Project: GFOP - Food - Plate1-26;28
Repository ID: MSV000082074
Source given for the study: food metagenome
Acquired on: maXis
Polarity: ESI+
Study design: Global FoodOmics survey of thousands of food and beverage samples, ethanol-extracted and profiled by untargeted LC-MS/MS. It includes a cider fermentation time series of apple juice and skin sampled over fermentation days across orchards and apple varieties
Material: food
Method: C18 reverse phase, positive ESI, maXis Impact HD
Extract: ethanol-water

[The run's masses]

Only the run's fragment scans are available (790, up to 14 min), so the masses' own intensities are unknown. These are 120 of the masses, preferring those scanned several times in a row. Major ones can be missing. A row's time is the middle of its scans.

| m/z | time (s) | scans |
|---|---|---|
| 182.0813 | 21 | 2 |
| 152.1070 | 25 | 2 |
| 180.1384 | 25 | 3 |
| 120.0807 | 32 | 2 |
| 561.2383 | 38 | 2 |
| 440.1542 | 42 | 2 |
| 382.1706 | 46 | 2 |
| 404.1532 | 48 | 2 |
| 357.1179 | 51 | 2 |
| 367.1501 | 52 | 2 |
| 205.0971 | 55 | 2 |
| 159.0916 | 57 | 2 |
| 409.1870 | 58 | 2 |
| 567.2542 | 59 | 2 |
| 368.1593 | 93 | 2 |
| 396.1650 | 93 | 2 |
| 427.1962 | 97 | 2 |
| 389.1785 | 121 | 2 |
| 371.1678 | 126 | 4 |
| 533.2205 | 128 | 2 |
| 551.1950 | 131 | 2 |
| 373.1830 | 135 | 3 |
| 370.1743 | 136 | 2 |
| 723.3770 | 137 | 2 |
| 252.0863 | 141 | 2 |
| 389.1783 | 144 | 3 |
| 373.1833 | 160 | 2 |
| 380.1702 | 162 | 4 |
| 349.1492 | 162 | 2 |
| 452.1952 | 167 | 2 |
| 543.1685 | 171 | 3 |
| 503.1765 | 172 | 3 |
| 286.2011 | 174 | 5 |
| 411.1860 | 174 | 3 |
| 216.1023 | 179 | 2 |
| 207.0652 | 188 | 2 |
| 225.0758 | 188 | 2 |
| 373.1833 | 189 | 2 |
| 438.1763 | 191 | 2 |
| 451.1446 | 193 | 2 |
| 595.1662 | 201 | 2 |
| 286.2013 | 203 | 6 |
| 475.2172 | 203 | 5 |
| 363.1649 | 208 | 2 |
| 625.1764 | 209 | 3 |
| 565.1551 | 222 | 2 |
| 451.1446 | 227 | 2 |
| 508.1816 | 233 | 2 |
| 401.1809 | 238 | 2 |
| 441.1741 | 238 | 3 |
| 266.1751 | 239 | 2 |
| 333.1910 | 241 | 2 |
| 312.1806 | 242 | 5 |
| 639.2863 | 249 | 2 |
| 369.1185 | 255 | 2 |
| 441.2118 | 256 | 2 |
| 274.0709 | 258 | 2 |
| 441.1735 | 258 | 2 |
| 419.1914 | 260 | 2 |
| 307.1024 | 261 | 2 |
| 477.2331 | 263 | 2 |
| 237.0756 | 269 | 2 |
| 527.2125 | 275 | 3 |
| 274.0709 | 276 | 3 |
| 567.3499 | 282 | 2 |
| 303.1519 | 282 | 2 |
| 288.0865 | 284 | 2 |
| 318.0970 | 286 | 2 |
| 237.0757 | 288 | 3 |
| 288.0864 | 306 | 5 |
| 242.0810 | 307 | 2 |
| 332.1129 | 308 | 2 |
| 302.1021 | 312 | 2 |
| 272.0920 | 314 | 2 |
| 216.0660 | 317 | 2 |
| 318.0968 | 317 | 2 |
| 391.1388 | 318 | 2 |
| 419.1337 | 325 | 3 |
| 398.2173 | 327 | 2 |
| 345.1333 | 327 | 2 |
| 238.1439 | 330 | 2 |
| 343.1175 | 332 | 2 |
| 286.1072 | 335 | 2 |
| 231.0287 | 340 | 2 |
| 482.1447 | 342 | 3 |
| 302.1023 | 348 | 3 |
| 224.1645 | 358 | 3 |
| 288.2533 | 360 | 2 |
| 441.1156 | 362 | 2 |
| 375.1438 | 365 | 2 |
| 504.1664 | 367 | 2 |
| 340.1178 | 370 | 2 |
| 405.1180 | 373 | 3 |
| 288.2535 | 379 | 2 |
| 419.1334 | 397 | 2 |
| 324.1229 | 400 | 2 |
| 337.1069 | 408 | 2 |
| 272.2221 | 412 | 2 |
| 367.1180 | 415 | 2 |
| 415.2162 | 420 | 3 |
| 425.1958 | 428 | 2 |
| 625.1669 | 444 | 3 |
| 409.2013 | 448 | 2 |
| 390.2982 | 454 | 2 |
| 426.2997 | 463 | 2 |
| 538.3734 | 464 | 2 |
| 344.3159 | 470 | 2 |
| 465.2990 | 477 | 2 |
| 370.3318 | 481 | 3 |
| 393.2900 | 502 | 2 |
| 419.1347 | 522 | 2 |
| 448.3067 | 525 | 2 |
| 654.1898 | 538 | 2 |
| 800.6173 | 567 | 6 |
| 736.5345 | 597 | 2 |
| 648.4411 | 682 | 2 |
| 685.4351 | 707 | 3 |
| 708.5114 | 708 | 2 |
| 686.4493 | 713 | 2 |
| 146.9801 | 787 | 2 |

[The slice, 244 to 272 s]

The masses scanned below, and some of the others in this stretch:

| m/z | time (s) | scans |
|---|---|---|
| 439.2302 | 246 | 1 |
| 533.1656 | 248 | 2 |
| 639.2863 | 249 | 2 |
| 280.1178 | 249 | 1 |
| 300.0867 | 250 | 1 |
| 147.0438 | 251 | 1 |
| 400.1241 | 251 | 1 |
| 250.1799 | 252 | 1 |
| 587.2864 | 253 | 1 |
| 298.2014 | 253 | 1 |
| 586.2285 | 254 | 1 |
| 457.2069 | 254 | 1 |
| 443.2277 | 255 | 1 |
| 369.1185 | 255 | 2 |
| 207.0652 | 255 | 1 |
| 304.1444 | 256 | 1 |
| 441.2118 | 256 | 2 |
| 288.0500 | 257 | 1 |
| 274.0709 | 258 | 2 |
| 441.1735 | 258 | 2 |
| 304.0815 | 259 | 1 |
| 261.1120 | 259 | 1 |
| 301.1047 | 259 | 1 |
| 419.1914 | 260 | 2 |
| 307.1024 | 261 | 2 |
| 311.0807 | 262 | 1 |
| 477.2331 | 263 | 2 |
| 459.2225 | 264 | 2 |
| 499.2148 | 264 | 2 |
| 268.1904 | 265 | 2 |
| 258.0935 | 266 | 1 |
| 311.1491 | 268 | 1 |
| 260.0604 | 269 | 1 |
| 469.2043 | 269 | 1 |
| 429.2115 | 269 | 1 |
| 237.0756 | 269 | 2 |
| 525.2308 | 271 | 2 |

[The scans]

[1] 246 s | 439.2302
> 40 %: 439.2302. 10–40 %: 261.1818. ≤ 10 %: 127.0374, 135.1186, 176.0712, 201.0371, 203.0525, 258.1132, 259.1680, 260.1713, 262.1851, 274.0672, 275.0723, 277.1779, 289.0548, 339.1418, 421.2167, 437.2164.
Likely formula C21H36O8 ([M+Na]+, ion C21H36NaO8+).

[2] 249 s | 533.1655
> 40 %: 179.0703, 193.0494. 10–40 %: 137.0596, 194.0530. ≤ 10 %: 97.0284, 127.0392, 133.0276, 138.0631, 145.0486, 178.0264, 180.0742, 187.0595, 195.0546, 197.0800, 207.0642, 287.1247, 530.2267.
The ion is C26H29O12+. Class: Coumarins and derivatives.

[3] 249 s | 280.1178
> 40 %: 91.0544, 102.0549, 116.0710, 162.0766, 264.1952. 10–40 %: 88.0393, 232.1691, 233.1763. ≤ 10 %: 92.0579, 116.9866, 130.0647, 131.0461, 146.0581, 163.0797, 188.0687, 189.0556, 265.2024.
[M+H]+ of C14H17NO5; a weak lead is 4-ethoxy-4-oxo-2-[(2-phenylacetyl)amino]butanoic acid, CCOC(=O)CC(NC(=O)Cc1ccccc1)C(=O)O or something close to it. Class: Carboxylic acids and derivatives.
Chance of each structure for C14H17NO5 [M+H]+: 4-ethoxy-4-oxo-2-[(2-phenylacetyl)amino]butanoic acid, CCOC(=O)CC(NC(=O)Cc1ccccc1)C(=O)O (0.28); not listed (0.72)

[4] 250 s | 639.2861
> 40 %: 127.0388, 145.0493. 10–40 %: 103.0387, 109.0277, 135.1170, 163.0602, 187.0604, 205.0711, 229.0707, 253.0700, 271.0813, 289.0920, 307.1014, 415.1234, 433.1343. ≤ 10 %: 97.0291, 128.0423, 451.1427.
Likely formula C28H46O16 ([M+H]+, ion C28H47O16+).

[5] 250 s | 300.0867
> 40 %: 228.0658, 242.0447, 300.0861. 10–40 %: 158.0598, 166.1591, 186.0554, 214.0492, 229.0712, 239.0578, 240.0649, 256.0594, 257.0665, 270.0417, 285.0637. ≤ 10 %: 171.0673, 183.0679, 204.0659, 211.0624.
Likely formula C16H13NO5 ([M+H]+, ion C16H14NO5+).

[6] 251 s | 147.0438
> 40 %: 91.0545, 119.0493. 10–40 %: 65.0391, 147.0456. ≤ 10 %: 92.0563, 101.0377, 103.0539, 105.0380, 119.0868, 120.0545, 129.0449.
The ion is C9H7O2+. May be an in-source fragment.

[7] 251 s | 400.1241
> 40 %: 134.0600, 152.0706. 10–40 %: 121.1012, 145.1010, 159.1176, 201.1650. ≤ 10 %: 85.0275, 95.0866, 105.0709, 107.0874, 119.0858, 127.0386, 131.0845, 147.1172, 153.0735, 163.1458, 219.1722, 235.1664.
Likely formula C17H21NO10 ([M+H]+, ion C17H22NO10+).

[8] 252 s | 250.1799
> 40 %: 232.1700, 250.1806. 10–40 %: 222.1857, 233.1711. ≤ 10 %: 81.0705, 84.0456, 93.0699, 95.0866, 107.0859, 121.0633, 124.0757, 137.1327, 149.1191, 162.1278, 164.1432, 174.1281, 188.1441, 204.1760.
Likely formula C15H23NO2 ([M+H]+, ion C15H24NO2+).

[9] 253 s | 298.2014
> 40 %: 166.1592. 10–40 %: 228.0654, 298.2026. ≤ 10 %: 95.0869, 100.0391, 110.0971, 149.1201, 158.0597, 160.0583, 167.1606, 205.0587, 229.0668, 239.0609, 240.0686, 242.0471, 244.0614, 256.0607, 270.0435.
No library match. Ranked ion formulas (unconfirmed): C16H28NO4+ 0.40. Mass differences fit C5H8O4 to 166.1592. Low-mass fragments fit 166.1592 C11H20N+.

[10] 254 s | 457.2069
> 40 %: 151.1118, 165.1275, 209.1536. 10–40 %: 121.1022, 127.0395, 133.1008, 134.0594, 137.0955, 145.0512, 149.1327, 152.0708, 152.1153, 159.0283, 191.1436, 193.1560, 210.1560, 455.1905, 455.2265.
Likely formula C22H32O10 ([M+H]+, ion C22H33O10+). Class: Fatty Acyls.
Chance of each structure for C22H32O10 [M+H]+: CC1=CC(=O)CC(C)(C)C1C=CC(C)OC1OC(COC(=O)CC(=O)O)C(O)C(O)C1O (in silico) (0.15); not listed (0.85)

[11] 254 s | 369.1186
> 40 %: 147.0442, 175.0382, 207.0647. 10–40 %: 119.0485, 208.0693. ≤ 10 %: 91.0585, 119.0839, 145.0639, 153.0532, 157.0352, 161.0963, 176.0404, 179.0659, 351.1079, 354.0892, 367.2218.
The ion is C17H21O9+. Class: Cinnamic acids and derivatives.

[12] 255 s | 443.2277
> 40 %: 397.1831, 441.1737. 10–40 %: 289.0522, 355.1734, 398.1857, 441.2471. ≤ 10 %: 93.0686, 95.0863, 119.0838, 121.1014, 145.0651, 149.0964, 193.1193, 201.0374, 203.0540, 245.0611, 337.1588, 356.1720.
Ion formula probably C22H35O9+. Another ion of the same compound would help confirm this. Some main peaks are unassigned, so the spectrum may be mixed.

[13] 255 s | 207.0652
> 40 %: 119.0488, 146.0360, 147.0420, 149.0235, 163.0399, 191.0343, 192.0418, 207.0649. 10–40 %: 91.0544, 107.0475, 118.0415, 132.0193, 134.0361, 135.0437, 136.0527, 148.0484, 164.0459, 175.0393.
The ion is C11H11O4+.

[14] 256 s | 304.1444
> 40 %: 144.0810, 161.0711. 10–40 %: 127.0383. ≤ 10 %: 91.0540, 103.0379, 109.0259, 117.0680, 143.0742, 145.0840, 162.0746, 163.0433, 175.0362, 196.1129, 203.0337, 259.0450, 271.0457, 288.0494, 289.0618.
Likely formula C19H17N3O ([M+H]+, ion C19H18N3O+).
Chance of each structure for C19H17N3O [M+H]+: 3-[2-(1H-indol-3-yl)ethyl]-2-methylquinazolin-4-one, Cc1nc2ccccc2c(=O)n1CCc1c[nH]c2ccccc12 (0.29); not listed (0.71)

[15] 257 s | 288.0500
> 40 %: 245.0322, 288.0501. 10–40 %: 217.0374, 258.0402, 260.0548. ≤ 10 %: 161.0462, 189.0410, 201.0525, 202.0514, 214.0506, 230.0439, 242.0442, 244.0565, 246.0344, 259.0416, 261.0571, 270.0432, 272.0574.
The ion is C14H10NO6+.
Chance of each structure for C14H9NO6 [M+H]+: COc1cccc2c1oc(=O)c1[nH]c(C(=O)O)cc(=O)c12 (0.07); COc1cccc2c1[nH]c(=O)c1c(=O)cc(C(=O)O)oc12 (0.05); not listed (0.88)

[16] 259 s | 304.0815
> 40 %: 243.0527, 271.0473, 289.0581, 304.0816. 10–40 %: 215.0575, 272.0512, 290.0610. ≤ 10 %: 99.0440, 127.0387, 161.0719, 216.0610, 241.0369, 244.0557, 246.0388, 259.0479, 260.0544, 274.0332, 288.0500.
Likely formula C15H13NO6 ([M+H]+, ion C15H14NO6+).

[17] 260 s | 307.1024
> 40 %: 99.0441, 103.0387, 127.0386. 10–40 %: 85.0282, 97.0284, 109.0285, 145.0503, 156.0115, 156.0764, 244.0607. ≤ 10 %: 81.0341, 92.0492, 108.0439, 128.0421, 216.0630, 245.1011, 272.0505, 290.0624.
The ion is C12H19O9+.

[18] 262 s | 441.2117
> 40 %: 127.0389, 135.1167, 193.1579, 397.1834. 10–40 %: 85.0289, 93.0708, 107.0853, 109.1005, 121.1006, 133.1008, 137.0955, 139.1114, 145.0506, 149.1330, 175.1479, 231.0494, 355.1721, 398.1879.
Likely formula C22H32O9 ([M+H]+, ion C22H33O9+).

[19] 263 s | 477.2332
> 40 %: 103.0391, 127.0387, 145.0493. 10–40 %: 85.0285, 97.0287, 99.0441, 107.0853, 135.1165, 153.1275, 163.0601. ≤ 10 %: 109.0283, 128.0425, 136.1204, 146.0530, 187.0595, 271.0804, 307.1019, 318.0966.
Likely formula C22H36O11 ([M+H]+, ion C22H37O11+). Class: Saccharolipids.

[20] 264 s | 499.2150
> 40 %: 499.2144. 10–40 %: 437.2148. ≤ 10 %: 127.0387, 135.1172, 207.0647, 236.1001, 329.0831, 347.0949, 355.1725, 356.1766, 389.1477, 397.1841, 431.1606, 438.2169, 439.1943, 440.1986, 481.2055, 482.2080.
Comes out with scan 19, and the two masses fit one molecule, C22H36O11, as [M+H]+ there and [M+Na]+ here. That would make the ion C22H36NaO11+.
Chance of each structure for C22H36O11 [M+Na]+: CC(O)(CC(=O)O)CC(=O)OCC1OC(OC2CC3C(O)CC2(C)C3(C)C)C(O)C(O)C1O (0.21); not listed (0.79)

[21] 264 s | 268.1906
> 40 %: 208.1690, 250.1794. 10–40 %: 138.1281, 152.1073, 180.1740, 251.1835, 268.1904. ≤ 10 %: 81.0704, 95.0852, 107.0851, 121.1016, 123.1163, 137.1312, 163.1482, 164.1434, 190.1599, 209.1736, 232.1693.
Likely formula C15H25NO3 ([M+H]+, ion C15H26NO3+).

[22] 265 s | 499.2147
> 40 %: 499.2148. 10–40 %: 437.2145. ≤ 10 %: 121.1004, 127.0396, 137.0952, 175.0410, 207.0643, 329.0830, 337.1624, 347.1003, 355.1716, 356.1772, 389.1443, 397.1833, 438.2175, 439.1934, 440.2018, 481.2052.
Comes out with scan 19, and the two masses fit one molecule, C22H36O11, as [M+H]+ there and [M+Na]+ here. That would make the ion C22H36NaO11+.
Chance of each structure for C22H36O11 [M+Na]+: CC(O)(CC(=O)O)CC(=O)OCC1OC(OC2CC3C(O)CC2(C)C3(C)C)C(O)C(O)C1O (0.21); not listed (0.79)

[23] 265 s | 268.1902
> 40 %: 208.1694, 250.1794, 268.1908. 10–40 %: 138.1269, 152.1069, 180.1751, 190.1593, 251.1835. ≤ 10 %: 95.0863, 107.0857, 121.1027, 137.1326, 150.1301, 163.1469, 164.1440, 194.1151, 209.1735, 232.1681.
Likely formula C15H25NO3 ([M+H]+, ion C15H26NO3+).

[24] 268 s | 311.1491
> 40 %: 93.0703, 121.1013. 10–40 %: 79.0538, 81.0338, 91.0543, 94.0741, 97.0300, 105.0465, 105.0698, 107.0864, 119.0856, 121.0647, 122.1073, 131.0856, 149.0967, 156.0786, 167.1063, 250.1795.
The ion is C16H23O6+.

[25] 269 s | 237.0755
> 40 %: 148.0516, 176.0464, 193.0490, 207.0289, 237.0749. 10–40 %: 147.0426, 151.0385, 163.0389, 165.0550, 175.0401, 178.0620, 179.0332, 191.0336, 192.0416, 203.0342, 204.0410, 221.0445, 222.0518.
The ion is C12H13O5+.

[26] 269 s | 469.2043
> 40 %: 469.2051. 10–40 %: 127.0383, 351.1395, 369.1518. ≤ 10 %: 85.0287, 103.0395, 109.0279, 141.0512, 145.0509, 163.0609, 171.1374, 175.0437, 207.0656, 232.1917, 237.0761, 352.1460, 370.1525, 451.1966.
Likely formula C21H34O10 ([M+Na]+, ion C21H34NaO10+).

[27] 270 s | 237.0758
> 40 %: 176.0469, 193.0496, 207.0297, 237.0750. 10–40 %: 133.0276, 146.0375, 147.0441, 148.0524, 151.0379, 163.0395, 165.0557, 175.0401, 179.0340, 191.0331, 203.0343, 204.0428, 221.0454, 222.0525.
The ion is C12H13O5+.

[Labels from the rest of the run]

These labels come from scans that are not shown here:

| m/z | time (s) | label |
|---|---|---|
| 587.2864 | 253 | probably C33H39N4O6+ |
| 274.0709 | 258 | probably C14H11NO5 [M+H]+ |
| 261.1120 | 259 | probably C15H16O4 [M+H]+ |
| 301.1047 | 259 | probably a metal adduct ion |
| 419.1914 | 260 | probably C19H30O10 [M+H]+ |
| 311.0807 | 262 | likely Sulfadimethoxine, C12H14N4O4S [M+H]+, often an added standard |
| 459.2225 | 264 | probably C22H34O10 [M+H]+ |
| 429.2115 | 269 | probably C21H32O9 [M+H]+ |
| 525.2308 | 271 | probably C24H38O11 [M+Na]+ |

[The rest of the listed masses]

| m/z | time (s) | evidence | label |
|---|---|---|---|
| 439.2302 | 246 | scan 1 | probably C21H36O8 [M+Na]+ |
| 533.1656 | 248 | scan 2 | C26H29O12+ |
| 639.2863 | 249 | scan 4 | probably C28H46O16 [M+H]+ |
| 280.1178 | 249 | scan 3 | tentatively 4-ethoxy-4-oxo-2-[(2-phenylacetyl)amino]butanoic acid or an isomer, C14H17NO5 [M+H]+ |
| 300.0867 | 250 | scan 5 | probably C16H13NO5 [M+H]+ |
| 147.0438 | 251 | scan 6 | C9H7O2+ |
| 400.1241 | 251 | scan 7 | probably C17H21NO10 [M+H]+ |
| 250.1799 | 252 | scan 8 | probably C15H23NO2 [M+H]+ |
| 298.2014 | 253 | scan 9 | no label |
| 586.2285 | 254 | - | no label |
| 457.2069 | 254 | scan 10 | probably C22H32O10 [M+H]+ |
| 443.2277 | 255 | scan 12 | tentatively C22H35O9+ (the spectrum may be mixed) |
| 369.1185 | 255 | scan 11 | C17H21O9+ |
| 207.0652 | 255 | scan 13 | C11H11O4+ |
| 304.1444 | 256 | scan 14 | probably C19H17N3O [M+H]+ |
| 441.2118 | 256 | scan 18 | probably C22H32O9 [M+H]+ |
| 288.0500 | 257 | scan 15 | C14H10NO6+ |
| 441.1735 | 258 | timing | probably [M+Na]+ of the molecule that gives 419.1914 (C19H30O10) |
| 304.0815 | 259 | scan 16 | probably C15H13NO6 [M+H]+ |
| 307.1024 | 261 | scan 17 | C12H19O9+ |
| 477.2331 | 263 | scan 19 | probably C22H36O11 [M+H]+ |
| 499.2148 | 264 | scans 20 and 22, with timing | probably [M+Na]+ of the molecule that gives 477.2331 (C22H36O11) |
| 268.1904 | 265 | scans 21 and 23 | probably C15H25NO3 [M+H]+ |
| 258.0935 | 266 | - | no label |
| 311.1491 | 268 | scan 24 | C16H23O6+ |
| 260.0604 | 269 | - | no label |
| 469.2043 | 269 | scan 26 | probably C21H34O10 [M+Na]+ |
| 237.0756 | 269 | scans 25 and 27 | C12H13O5+ |

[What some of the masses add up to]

- At 260 s, 2 masses probably come from one molecule, C19H30O10: 419.1914 [M+H]+ and 441.1735 [M+Na]+.
- At 263 s, 2 masses probably come from one molecule, C22H36O11: 477.2331 [M+H]+ and 499.2148 [M+Na]+.